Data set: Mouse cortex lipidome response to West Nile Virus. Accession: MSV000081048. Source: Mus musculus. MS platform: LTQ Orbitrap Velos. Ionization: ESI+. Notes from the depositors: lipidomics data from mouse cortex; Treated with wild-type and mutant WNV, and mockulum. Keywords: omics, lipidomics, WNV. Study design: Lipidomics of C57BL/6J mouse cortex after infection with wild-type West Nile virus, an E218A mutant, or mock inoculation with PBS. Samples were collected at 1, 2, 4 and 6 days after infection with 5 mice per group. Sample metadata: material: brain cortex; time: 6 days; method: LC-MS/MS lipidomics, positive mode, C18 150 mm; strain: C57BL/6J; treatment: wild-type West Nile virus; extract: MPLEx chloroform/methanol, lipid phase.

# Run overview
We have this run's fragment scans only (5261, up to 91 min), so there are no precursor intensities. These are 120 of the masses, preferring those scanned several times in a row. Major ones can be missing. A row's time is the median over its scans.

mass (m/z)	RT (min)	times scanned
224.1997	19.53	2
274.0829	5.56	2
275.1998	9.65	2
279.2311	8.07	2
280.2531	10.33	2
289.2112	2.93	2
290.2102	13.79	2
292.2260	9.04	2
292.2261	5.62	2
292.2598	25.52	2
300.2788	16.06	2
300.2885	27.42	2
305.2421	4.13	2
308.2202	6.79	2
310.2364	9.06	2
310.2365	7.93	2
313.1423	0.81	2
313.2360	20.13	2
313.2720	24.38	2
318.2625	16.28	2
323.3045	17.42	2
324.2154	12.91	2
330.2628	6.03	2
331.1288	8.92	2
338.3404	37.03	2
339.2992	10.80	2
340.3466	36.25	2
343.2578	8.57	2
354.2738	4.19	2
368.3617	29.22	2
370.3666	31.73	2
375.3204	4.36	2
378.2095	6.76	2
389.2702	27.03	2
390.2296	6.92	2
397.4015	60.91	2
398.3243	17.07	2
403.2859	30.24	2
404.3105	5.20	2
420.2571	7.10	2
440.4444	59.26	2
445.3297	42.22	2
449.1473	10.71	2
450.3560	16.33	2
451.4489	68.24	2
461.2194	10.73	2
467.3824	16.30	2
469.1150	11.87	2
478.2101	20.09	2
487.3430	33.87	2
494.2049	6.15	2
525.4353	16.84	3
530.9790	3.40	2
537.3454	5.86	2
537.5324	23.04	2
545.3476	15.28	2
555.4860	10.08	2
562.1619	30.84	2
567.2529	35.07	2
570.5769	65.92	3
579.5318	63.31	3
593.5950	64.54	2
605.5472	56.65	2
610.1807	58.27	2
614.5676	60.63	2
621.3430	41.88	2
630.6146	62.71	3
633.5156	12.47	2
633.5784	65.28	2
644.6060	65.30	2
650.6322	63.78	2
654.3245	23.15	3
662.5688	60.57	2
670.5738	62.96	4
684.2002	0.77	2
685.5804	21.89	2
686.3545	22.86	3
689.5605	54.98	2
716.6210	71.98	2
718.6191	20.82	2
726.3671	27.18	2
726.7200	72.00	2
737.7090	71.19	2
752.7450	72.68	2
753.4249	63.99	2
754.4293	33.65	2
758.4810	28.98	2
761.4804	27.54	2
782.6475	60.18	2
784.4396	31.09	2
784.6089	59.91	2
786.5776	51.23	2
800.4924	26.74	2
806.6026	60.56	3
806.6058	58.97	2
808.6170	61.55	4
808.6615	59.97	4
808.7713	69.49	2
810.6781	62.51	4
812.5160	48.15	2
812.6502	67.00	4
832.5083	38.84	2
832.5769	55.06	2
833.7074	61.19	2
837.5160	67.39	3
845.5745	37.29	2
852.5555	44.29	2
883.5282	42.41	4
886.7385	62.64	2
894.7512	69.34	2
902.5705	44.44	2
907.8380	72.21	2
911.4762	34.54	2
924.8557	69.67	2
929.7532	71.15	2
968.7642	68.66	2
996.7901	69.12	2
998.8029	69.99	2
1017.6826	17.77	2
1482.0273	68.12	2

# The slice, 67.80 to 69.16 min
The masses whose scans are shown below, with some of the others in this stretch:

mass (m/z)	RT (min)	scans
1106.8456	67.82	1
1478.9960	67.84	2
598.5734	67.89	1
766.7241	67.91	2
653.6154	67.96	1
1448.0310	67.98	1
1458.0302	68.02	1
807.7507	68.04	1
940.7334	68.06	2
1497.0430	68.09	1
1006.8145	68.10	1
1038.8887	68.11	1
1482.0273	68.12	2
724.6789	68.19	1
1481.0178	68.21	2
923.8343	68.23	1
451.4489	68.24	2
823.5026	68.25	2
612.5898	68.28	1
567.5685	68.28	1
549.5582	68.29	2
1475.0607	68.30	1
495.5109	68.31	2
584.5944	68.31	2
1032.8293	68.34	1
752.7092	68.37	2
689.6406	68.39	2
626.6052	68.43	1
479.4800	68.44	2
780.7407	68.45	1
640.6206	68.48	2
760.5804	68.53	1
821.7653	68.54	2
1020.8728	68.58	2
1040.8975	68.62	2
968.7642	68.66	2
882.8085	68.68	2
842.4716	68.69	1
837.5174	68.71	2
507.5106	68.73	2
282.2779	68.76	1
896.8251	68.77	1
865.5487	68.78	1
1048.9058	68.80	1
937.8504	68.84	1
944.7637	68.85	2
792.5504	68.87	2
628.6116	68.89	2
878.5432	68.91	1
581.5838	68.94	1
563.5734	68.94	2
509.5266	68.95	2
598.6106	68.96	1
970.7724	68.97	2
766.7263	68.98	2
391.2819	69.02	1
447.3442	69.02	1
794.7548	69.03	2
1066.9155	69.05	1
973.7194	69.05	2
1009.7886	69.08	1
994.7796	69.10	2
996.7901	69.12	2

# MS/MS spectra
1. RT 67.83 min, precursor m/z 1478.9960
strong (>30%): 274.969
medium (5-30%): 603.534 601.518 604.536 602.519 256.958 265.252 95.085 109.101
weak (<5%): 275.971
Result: Low-mass fragments fit 109.101 C8H13+, 95.085 C7H11+.

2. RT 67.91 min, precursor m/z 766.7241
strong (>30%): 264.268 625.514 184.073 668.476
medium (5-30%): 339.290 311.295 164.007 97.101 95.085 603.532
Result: Low-mass fragments fit 97.101 C7H13+, 95.085 C7H11+.

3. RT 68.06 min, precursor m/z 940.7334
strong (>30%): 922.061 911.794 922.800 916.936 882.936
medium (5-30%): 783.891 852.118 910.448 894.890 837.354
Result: Best ion formula, uncertain: C61H98NO6+.

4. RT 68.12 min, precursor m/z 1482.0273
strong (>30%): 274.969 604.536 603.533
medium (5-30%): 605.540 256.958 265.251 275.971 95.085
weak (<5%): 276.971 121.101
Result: Best ion formula, uncertain: C81H150NaO17P2+. Estimated probability 0.79. Likely class: Glycerophospholipids. The selected precursor is its M+2 isotope peak.

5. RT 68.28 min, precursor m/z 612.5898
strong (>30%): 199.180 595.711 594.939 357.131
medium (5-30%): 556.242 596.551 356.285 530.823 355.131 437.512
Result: Best ion formula, uncertain: C38H78NO4+. Much of the strong signal is not assigned to this ion.

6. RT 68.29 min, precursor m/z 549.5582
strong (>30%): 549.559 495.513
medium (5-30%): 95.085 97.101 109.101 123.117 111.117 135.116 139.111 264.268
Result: Best ion formula, uncertain: C37H73O2+. This scan alone may not settle the call. Estimated probability 0.76.
Fragment ions: 549.559 precursor; 495.513 C33H67O2+ (C4H6 lost); 139.111 C9H15O+; 135.116 C10H15+; 123.117 C9H15+; 111.117 C8H15+; 109.101 C8H13+; 97.101 C7H13+; 95.085 C7H11+

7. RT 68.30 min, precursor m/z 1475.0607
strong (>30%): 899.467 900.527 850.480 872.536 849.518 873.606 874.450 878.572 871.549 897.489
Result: Best ion formula, uncertain: C81H154NO17P2+. This scan alone may not settle the call. Much of the strong signal is not assigned to this ion.

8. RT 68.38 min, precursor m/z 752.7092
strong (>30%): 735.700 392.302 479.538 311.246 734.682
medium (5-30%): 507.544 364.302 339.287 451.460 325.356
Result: Best ion formula, uncertain: C47H94NO5+.

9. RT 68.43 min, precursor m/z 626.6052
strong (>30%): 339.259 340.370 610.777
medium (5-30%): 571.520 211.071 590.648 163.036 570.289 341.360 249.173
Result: Best ion formula, uncertain: C39H80NO4+. This scan alone may not settle the call.

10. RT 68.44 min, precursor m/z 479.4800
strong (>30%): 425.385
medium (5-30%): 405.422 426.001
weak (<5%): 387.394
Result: Best ion formula, uncertain: C32H63O2+. This scan alone may not settle the call. Much of the strong signal is not assigned to this ion.

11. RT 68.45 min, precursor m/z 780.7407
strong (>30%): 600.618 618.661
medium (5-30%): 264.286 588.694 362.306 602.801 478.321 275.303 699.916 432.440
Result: Best ion formula, uncertain: C49H98NO5+.

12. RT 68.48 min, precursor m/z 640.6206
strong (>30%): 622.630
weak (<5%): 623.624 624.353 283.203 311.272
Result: Composition C40H82NO4+; not identified further. This scan alone may not settle the call. Much of the strong signal is not assigned to this ion.

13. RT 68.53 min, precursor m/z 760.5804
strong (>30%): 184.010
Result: Composition C42H83NO8P+; not identified further. This scan alone may not settle the call.

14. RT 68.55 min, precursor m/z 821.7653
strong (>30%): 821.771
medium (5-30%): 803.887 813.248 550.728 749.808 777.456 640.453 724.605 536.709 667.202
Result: Best ion formula, uncertain: C51H101N2O5+. This ion alone may not settle the call.

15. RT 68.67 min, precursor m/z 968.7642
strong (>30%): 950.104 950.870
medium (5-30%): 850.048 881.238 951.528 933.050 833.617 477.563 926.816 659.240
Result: Best ion formula, uncertain: C63H102NO6+.

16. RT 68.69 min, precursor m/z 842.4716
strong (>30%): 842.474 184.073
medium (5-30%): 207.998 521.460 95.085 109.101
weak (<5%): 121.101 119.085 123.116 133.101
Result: Low-mass fragments fit 133.101 C10H13+, 123.116 C9H15+, 121.101 C9H13+, 119.085 C9H11+, 109.101 C8H13+, 95.085 C7H11+.

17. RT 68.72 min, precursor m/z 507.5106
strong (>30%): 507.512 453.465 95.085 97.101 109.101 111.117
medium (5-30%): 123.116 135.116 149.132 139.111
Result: Best ion formula, uncertain: C34H67O2+. Estimated probability 0.52.
Fragment ions: 507.512 precursor; 453.465 C30H61O2+ (C4H6 lost); 149.132 C11H17+; 139.111 C9H15O+; 135.116 C10H15+; 123.116 C9H15+; 111.117 C8H15+; 109.101 C8H13+; 97.101 C7H13+; 95.085 C7H11+

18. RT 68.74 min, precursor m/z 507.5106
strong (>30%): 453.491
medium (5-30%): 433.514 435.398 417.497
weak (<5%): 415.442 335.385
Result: Best ion formula, uncertain: C34H67O2+. This scan alone may not settle the call. Much of the strong signal is not assigned to this ion.

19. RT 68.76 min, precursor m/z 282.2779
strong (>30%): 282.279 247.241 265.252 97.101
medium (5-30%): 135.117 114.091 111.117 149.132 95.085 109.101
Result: Tentatively the lipid FA 18:1 amide (C18H35NO, [M+H]+). Estimated probability 0.53.
Fragment ions: 282.279 precursor; 265.252 C18H33O+ (NH3 lost); 247.241 C18H31+ (H2O + NH3 lost); 149.132 C11H17+; 135.117 C10H15+; 114.091 C6H12NO+; 111.117 C8H15+; 109.101 C8H13+; 97.101 C7H13+; 95.085 C7H11+

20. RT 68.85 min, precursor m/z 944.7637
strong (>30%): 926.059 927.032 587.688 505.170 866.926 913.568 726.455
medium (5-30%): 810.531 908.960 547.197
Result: Composition C61H102NO6+; not identified further. This scan alone may not settle the call.

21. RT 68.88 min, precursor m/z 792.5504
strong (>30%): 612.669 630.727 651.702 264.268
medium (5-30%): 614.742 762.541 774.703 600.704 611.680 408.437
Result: Best ion formula, uncertain: C45H79NO8P+. Much of the strong signal is not assigned to this ion.

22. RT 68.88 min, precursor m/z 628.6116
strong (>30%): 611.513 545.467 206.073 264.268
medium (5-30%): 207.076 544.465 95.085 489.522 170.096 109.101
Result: Low-mass fragments fit 170.096 C12H12N+, 109.101 C8H13+, 95.085 C7H11+.

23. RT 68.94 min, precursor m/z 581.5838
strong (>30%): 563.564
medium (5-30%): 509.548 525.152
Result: Best ion formula, uncertain: C38H77O3+. This scan alone may not settle the call. Much of the strong signal is not assigned to this ion.

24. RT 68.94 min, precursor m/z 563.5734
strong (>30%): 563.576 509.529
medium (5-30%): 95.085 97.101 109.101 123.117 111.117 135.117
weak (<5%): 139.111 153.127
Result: Best ion formula, uncertain: C38H75O2+. This ion alone may not settle the call. Estimated probability 0.52.
Fragment ions: 563.576 precursor; 509.529 C34H69O2+ (C4H6 lost); 153.127 C10H17O+; 139.111 C9H15O+; 135.117 C10H15+; 123.117 C9H15+; 111.117 C8H15+; 109.101 C8H13+; 97.101 C7H13+; 95.085 C7H11+

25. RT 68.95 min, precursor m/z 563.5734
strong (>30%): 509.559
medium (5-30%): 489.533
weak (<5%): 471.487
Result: Best ion formula, uncertain: C38H75O2+. This ion alone may not settle the call. Much of the strong signal is not assigned to this ion.

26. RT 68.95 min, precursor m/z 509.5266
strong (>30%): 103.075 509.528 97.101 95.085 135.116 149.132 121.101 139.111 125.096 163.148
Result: [M+H]+ of C34H68O2; a weak lead is Methyl Tritriacontanoate, CCCCCCCCCCCCCCCCCCCCCCCCCCCCCCCCC(=O)OC or something close to it. Estimated probability 0.51. Likely class: Fatty Acyls.
Fragment ions: 509.528 precursor; 163.148 C12H19+; 149.132 C11H17+; 139.111 C9H15O+; 135.116 C10H15+; 125.096 C8H13O+; 121.101 C9H13+; 103.075 C5H11O2+; 97.101 C7H13+; 95.085 C7H11+
Ranked candidates for C34H68O2 [M+H]+: Methyl Tritriacontanoate, CCCCCCCCCCCCCCCCCCCCCCCCCCCCCCCCC(=O)OC 0.14; decyl tetracosanoate, CCCCCCCCCCCCCCCCCCCCCCCC(=O)OCCCCCCCCCC 0.08; octyl hexacosanoate, CCCCCCCCCCCCCCCCCCCCCCCCCC(=O)OCCCCCCCC 0.06; none of these 0.72

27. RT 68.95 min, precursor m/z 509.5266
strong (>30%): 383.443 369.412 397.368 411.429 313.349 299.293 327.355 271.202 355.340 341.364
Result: Best ion formula, uncertain: C34H69O2+. Much of the strong signal is not assigned to this ion.

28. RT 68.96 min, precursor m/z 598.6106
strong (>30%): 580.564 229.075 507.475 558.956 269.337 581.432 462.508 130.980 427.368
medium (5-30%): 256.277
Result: Best ion formula, uncertain: C38H80NO3+. This ion alone may not settle the call.

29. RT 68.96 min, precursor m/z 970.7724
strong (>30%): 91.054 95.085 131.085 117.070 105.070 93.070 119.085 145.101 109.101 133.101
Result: Best ion formula, uncertain: C63H102NO6+.

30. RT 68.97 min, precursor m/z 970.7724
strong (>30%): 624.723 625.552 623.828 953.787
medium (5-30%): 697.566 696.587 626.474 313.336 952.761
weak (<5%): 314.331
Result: Best ion formula, uncertain: C63H102NO6+. The selected precursor is its M+2 isotope peak.

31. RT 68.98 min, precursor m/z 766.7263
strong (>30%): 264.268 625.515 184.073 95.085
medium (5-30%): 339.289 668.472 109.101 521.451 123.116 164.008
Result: Low-mass fragments fit 123.116 C9H15+, 109.101 C8H13+, 95.085 C7H11+.

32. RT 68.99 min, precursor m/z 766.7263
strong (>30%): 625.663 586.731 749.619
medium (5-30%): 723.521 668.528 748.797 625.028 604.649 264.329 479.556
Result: Best ion formula, uncertain: C48H96NO5+. This scan alone may not settle the call.

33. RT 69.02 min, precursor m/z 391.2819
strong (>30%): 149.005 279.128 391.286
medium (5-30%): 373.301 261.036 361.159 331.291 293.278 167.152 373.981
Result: Best ion formula, uncertain: C24H39O4+. This scan alone may not settle the call. Much of the strong signal is not assigned to this ion.

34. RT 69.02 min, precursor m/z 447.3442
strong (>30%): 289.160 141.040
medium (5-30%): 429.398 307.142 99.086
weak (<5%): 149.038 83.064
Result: Best ion formula, uncertain: C28H47O4+. This scan alone may not settle the call. Much of the strong signal is not assigned to this ion.

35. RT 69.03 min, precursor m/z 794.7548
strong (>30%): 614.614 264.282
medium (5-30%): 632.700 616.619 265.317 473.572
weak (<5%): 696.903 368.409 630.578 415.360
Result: Best ion formula, uncertain: C50H100NO5+.

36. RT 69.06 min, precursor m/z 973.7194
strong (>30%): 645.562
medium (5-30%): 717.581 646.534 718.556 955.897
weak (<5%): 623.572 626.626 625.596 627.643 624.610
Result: Best ion formula, uncertain: C63H98NaO6+.
Fragment ions: 646.534 C44H70O3+•; 645.562 C45H73O2+

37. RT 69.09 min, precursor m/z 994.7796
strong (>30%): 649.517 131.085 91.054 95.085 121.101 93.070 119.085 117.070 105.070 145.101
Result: Lipid: TG 62:13 (C65H100O6, [M+NH4]+).
Fragment ions: 649.517 C43H69O4+; 145.101 C11H13+; 131.085 C10H11+; 121.101 C9H13+; 119.085 C9H11+; 117.070 C9H9+; 105.070 C8H9+; 95.085 C7H11+; 93.070 C7H9+; 91.054 C7H7+

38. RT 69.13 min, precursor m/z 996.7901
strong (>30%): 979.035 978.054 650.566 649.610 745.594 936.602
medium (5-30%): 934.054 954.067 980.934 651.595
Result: Best ion formula, uncertain: C65H104NO6+. The selected precursor is its M+2 isotope peak.

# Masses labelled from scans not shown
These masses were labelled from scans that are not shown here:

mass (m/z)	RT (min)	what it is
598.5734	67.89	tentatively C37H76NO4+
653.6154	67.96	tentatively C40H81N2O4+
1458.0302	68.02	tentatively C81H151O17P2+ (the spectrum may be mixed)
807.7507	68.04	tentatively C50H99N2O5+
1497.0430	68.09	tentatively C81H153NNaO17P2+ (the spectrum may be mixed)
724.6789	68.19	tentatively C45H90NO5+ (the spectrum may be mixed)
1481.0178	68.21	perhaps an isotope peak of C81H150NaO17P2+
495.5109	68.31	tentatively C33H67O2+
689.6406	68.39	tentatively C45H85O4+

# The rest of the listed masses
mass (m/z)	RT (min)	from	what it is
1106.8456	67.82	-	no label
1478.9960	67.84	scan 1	no label
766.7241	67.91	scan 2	no label
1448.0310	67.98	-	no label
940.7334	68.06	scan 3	tentatively C61H98NO6+
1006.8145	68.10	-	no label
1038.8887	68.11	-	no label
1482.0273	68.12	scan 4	perhaps an isotope peak of C81H150NaO17P2+
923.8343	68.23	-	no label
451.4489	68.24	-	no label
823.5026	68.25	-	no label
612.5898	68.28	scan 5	tentatively C38H78NO4+ (the spectrum may be mixed)
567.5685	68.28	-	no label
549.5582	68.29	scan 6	tentatively C37H73O2+
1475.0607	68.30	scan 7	tentatively C81H154NO17P2+ (the spectrum may be mixed)
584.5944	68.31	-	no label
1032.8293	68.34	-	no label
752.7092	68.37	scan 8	tentatively C47H94NO5+
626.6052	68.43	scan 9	tentatively C39H80NO4+
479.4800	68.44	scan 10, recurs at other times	tentatively C32H63O2+ (the spectrum may be mixed) (perhaps background, or a peak's tail)
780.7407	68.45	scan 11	tentatively C49H98NO5+
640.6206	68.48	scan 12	probably C40H82NO4+ (the spectrum may be mixed)
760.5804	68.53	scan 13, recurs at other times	probably C42H83NO8P+ (perhaps background, or a peak's tail)
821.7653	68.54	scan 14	tentatively C51H101N2O5+
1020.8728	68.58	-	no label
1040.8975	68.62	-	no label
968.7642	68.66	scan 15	tentatively C63H102NO6+
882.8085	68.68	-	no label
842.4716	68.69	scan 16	no label
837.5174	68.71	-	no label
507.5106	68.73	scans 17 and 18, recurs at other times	tentatively C34H67O2+ (perhaps background, or a peak's tail)
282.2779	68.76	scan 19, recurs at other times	tentatively FA 18:1 amide, C18H35NO [M+H]+, usually a lab contaminant (perhaps background, or a peak's tail)
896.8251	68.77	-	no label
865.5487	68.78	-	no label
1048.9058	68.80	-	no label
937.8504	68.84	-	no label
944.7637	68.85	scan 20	probably C61H102NO6+
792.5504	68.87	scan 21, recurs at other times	tentatively C45H79NO8P+ (the spectrum may be mixed) (perhaps background, or a peak's tail)
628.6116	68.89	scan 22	no label
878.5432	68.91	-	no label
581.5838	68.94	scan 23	tentatively C38H77O3+ (the spectrum may be mixed)
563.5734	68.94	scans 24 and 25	tentatively C38H75O2+
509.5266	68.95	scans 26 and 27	tentatively Methyl Tritriacontanoate or an isomer, C34H68O2 [M+H]+
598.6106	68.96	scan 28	tentatively C38H80NO3+
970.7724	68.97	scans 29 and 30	perhaps an isotope peak of C63H102NO6+
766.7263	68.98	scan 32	tentatively C48H96NO5+
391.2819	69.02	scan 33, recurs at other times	tentatively C24H39O4+ (the spectrum may be mixed) (perhaps background, or a peak's tail)
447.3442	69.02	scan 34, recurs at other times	tentatively C28H47O4+ (the spectrum may be mixed) (perhaps background, or a peak's tail)
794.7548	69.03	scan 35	tentatively C50H100NO5+
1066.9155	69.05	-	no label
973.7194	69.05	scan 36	tentatively C63H98NaO6+
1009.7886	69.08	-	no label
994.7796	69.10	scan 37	TG 62:13, C65H100O6 [M+NH4]+
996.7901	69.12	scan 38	perhaps an isotope peak of C65H104NO6+